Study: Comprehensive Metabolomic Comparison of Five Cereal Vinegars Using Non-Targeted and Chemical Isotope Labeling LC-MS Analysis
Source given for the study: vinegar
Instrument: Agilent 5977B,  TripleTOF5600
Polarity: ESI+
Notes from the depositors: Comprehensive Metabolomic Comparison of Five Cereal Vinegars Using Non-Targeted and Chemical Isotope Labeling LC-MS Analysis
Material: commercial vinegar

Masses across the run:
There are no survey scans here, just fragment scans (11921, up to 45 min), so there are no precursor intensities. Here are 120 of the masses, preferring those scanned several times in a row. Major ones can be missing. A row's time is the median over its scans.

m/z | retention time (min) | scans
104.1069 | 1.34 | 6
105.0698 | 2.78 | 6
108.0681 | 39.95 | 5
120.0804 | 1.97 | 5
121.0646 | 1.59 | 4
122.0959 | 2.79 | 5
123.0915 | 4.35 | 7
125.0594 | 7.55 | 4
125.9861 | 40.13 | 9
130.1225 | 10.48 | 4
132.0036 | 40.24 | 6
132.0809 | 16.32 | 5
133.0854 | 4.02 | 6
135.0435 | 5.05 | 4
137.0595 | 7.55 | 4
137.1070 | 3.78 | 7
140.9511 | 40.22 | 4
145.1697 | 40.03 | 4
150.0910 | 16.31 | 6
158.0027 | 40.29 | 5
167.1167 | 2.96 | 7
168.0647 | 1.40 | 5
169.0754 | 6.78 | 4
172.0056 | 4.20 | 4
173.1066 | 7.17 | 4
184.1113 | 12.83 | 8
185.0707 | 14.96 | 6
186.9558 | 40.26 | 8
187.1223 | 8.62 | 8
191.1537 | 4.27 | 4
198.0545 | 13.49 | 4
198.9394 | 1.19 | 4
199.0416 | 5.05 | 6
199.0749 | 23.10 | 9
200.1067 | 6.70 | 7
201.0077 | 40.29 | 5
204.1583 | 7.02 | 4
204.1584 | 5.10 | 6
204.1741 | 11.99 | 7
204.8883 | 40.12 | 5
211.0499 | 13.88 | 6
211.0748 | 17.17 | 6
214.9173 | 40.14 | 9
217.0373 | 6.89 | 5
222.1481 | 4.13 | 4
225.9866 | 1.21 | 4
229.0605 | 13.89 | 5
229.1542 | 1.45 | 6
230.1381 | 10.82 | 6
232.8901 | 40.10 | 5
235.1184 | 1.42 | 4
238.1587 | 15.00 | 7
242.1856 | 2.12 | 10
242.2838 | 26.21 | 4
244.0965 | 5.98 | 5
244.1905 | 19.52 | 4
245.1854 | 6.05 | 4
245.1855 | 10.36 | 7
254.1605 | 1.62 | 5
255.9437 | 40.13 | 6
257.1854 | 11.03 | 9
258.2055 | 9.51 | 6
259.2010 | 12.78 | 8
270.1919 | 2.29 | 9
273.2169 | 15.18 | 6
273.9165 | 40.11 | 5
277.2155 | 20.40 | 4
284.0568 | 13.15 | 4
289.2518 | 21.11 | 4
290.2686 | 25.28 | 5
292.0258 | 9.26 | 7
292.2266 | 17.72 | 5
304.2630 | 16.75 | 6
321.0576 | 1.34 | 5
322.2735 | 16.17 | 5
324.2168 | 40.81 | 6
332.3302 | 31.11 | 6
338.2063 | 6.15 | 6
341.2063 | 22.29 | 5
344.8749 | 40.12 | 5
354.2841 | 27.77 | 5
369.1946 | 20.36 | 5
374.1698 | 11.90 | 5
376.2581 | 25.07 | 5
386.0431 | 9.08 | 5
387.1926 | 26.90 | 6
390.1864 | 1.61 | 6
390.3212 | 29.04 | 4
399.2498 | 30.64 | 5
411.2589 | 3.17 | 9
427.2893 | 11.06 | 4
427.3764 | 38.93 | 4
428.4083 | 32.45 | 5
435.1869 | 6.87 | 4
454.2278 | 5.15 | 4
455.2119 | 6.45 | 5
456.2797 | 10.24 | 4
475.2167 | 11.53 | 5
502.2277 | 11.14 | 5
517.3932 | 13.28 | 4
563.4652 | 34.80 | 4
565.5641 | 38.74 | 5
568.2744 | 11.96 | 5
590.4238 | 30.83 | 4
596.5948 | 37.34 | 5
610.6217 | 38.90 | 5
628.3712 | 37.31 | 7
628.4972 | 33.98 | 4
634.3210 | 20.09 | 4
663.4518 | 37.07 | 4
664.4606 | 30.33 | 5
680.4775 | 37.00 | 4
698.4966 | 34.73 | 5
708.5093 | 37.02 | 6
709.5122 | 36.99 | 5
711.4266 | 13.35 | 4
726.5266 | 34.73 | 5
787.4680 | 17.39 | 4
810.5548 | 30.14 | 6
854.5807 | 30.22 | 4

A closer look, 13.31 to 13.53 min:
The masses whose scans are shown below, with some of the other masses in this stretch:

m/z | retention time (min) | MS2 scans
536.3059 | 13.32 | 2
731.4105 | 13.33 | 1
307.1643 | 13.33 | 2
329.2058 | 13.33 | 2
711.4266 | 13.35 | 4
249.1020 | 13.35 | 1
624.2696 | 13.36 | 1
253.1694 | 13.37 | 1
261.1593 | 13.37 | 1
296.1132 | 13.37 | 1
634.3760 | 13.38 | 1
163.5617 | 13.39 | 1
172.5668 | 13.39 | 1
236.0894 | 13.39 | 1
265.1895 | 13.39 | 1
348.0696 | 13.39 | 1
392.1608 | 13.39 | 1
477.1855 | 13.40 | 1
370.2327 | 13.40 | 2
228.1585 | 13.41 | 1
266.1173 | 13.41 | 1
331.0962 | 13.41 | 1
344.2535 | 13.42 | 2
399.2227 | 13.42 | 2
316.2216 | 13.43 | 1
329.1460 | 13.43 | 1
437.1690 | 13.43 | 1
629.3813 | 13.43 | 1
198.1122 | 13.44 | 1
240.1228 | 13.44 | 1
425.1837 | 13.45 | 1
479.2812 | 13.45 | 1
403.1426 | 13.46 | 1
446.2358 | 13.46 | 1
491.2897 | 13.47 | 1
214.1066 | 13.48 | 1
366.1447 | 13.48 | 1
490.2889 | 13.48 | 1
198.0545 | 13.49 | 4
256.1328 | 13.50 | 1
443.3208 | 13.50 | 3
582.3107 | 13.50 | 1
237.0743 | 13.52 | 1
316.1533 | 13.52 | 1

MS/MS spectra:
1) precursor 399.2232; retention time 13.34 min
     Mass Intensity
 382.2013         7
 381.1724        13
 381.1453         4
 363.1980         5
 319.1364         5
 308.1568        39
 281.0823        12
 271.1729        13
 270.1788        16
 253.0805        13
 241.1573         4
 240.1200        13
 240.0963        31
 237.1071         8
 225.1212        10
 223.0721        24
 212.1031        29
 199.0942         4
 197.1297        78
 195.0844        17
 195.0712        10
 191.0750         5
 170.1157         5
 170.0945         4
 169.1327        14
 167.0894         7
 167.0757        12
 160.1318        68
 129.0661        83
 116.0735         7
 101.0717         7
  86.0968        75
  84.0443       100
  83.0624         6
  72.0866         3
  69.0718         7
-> Likely formula C18H30N4O6 ([M+H]+, ion C18H31N4O6+). Estimated probability 0.91. Likely class: Carboxylic acids and derivatives.
Peak assignments:
253.0805 C11H13N2O5+
240.1200 C7H18N3O6+
240.0963 C10H14N3O4+
237.1071 C8H17N2O6+
223.0721 C10H11N2O4+
212.1031 C9H14N3O3+
197.1297 C10H17N2O2+
195.0712 C4H11N4O5+
169.1327 C9H17N2O+
129.0661 C5H9N2O2+
101.0717 C4H9N2O+
86.0968 C5H12N+
84.0443 C4H6NO+

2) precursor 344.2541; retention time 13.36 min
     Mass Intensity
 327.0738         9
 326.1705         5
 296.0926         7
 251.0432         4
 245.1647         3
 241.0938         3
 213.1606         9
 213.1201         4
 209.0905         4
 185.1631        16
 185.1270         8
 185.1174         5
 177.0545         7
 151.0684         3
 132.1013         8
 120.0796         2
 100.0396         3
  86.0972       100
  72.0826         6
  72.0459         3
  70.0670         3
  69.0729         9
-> Tentative composition C17H34N3O4+. Estimated probability 0.57.
Peak assignments:
213.1606 C11H21N2O2+
185.1174 C10H17O3+
177.0545 C10H9O3+
132.1013 C6H14NO2+
86.0972 C5H12N+

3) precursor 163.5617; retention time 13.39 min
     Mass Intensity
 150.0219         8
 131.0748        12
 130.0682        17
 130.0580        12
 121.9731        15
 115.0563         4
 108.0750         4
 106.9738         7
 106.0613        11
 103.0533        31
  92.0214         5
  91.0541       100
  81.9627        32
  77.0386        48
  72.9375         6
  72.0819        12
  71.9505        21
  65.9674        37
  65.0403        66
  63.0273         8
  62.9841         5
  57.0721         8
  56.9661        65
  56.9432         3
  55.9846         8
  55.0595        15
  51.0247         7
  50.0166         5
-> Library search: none. Formula: undetermined.

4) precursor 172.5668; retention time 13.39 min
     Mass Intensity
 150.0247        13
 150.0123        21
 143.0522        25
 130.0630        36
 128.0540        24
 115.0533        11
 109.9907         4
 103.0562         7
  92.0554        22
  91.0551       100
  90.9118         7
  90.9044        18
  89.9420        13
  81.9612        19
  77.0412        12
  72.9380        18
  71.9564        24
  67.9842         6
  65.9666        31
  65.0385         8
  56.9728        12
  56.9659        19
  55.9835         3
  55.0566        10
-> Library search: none. Formula: undetermined.

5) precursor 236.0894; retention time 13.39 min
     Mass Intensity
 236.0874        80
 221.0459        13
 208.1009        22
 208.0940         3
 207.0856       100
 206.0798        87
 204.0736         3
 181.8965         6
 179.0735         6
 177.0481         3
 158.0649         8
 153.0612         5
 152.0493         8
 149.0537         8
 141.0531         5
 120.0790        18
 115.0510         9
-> Tentative composition C15H11N2O+. The selected precursor is its M+1 isotope peak.

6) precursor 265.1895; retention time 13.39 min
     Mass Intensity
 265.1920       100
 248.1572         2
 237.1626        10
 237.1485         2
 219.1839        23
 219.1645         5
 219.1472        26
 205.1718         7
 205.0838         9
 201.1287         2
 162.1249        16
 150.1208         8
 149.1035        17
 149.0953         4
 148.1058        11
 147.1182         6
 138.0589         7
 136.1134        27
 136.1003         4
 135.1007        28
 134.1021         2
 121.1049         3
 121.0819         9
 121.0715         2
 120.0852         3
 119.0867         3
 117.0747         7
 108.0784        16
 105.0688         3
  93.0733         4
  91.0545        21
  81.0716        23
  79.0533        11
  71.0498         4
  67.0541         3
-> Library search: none. Formula: undetermined. Neutral losses: CH2O2 to 219.1839. By mass alone: 91.0545 C7H7+, 71.0498 C4H7O+, 67.0541 C5H7+. Commonly read as 91.0545 (benzyl or tropylium), though other structures fit.

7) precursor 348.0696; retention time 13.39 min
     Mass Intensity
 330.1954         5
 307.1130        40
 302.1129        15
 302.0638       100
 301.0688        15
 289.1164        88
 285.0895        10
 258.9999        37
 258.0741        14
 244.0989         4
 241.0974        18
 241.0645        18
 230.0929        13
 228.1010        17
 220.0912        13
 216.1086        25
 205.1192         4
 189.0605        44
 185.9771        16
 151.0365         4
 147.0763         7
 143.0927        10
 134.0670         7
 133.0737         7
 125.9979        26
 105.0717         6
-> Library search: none. Formula: undetermined. Neutral losses: CH2O2 to 302.0638. By mass alone: 147.0763 C5H11N2O3+.

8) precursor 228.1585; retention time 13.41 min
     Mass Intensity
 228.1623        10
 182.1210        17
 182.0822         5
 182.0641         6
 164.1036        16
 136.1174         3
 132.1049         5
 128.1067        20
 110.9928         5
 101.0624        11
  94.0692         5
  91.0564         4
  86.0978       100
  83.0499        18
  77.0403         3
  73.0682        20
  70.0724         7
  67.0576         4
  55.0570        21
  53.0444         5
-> Tentative composition C12H22NO3+. This spectrum alone may not be enough to confirm it.

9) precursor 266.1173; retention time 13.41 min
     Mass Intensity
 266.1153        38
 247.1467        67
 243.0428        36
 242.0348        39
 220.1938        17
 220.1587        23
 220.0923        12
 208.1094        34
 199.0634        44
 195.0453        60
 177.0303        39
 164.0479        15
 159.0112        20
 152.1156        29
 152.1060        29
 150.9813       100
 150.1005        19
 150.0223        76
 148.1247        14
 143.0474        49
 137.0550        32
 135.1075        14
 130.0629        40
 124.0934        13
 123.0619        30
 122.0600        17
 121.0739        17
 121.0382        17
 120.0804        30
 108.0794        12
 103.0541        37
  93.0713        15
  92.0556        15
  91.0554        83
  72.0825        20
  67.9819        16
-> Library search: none. Formula: undetermined. By mass alone: 120.0804 C8H10N+, 103.0541 C8H7+, 91.0554 C7H7+. Commonly read as 120.0804 (phenylalanine immonium), 91.0554 (benzyl or tropylium), though other structures fit.

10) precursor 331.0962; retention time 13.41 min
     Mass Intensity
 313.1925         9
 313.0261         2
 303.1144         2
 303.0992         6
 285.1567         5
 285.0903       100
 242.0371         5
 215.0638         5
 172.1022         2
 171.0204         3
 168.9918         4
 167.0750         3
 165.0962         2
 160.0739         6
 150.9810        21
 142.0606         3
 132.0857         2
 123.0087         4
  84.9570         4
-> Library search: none. Ranked ion formulas (unconfirmed): C13H19N2O6S+, score 0.18. Neutral losses: CH2O2 to 285.0903.

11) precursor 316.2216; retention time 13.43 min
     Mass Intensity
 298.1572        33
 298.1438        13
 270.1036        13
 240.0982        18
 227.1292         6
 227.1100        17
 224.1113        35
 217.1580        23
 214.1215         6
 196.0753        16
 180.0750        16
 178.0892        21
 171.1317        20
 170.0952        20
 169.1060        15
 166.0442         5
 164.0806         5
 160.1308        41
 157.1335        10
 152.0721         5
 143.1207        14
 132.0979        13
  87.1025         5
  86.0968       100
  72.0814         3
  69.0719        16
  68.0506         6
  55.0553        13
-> Likely formula C15H29N3O4 ([M+H]+, ion C15H30N3O4+).

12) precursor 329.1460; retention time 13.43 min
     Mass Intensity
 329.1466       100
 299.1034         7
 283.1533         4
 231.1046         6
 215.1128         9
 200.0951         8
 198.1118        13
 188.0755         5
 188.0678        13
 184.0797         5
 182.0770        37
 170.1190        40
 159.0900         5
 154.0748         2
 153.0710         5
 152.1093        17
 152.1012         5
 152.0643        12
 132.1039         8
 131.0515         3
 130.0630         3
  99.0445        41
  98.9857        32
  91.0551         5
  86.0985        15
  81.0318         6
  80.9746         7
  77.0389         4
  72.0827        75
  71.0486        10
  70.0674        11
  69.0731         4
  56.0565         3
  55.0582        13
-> Ion formula C16H22N2NaO4+; adduct and structure open. Another ion of the same compound would help confirm this.

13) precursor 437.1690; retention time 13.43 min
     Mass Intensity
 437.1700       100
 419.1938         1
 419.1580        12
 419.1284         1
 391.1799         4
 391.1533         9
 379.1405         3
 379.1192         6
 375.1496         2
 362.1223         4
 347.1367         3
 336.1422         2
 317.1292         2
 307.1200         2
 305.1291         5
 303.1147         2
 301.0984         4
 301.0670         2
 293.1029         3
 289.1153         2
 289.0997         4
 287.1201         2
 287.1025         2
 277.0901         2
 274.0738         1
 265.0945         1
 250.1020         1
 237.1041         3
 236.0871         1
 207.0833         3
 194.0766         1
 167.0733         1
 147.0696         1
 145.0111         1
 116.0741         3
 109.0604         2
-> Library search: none. Ranked ion formulas (unconfirmed): C16H29N4O8S+, score 0.15. Neutral losses: H2O to 419.1580, C5H8O4 to 305.1291.

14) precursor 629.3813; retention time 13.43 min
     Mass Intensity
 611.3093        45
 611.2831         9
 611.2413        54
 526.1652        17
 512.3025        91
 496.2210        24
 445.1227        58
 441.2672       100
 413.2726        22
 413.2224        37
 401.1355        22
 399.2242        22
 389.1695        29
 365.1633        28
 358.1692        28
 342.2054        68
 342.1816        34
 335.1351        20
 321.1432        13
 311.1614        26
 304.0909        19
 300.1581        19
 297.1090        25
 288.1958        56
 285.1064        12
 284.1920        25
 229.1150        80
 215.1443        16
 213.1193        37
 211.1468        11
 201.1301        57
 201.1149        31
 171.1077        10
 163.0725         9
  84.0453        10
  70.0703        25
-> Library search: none. Formula: undetermined. By mass alone: 84.0453 C4H6NO+.

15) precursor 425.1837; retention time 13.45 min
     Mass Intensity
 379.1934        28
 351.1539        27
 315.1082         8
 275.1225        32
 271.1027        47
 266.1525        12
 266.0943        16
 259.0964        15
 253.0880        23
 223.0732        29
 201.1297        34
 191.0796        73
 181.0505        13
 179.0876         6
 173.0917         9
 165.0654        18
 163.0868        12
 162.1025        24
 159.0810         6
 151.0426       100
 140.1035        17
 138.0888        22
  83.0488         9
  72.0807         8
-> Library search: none. Formula: undetermined. By mass alone: 173.0917 C7H13N2O3+, 72.0807 C4H10N+.

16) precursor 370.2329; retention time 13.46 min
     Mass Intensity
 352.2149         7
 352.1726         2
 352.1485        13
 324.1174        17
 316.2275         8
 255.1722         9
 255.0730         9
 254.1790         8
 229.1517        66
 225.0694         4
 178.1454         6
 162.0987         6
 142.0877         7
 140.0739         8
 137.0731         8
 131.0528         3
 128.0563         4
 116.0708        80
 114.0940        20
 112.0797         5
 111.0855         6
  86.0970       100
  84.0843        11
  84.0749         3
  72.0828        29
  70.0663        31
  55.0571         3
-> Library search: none. Formula: undetermined. By mass alone: 116.0708 C5H10NO2+, 86.0970 C5H12N+, 70.0663 C4H8N+. Commonly read as 86.0970 (leucine or isoleucine immonium), 70.0663 (proline immonium), though other structures fit.

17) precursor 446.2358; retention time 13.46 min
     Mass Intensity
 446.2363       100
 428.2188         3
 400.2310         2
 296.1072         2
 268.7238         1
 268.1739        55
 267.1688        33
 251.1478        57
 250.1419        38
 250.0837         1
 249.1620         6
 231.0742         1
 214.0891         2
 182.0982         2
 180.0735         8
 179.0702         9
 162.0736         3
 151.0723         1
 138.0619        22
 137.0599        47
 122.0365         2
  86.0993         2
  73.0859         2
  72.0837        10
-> Tentatively JBIR-94, COc1cc(CCC(=O)NCCCCNC(=O)CCc2ccc(O)c(OC)c2)ccc1O (C24H32N2O6, [M+H]+). The selected precursor is its M+1 isotope peak. Estimated probability 0.60.

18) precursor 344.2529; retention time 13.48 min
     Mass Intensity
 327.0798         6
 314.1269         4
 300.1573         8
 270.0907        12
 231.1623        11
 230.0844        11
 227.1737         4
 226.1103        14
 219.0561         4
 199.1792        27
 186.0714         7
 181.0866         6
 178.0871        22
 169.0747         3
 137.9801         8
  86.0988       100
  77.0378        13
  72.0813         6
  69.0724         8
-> Tentative composition C17H34N3O4+.

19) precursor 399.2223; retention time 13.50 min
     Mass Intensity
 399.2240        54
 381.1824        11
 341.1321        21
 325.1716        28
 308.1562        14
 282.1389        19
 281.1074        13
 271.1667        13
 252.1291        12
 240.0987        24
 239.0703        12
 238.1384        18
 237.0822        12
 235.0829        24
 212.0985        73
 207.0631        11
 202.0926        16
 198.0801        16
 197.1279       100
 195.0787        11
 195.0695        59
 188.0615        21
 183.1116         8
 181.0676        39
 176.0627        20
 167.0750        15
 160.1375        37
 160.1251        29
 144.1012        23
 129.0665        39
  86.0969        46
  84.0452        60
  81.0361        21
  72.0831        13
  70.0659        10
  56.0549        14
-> Likely formula C18H30N4O6 ([M+H]+, ion C18H31N4O6+). This scan alone may not settle the call. Estimated probability 0.77.
Peak assignments:
399.2240 C18H31N4O6+ precursor
271.1667 C13H23N2O4+
240.0987 C10H14N3O4+
238.1384 C8H20N3O5+
237.0822 C6H13N4O6+
235.0829 C12H13NO4+•
207.0631 C9H9N3O3+•
198.0801 C12H10N2O+•
197.1279 C10H17N2O2+
195.0787 C12H9N3+•
188.0615 C15H8+•
176.0627 C14H8+•
160.1251 C12H16+•
144.1012 C7H14NO2+
129.0665 C5H9N2O2+
86.0969 C5H12N+
84.0452 C4H6NO+
70.0659 C4H8N+

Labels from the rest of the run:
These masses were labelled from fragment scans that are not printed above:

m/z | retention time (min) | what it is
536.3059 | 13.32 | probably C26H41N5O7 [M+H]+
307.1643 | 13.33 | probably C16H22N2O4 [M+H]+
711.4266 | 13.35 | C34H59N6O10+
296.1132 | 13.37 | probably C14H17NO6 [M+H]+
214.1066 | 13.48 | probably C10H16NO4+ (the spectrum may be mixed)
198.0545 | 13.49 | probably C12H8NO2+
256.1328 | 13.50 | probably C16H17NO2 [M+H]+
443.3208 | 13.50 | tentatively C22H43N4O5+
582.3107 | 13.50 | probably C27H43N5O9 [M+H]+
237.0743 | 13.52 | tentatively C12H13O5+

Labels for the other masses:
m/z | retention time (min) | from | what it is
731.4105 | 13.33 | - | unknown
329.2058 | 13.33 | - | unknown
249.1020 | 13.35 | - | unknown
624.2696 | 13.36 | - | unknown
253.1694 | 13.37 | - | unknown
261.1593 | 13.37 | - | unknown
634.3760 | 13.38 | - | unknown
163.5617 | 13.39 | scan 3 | unknown
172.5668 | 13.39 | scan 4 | unknown
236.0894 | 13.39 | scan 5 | perhaps an isotope peak of C15H11N2O+
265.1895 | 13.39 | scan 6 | unknown
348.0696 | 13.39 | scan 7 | unknown
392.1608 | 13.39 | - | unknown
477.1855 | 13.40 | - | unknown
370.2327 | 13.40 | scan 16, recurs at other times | unknown (perhaps background, or a peak's tail)
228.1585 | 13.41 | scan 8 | tentatively C12H22NO3+
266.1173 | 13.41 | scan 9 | unknown
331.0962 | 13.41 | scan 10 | unknown
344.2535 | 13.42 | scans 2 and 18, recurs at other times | tentatively C17H34N3O4+ (perhaps background, or a peak's tail)
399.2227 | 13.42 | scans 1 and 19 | probably C18H30N4O6 [M+H]+
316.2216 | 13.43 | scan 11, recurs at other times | probably C15H29N3O4 [M+H]+ (perhaps background, or a peak's tail)
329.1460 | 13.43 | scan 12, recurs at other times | probably C16H22N2NaO4+ (perhaps background, or a peak's tail)
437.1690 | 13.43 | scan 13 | unknown
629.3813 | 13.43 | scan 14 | unknown
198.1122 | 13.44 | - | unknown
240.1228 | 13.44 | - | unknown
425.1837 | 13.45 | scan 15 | unknown
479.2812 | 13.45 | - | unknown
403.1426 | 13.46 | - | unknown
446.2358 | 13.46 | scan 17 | perhaps an isotope peak of C24H33N2O6+
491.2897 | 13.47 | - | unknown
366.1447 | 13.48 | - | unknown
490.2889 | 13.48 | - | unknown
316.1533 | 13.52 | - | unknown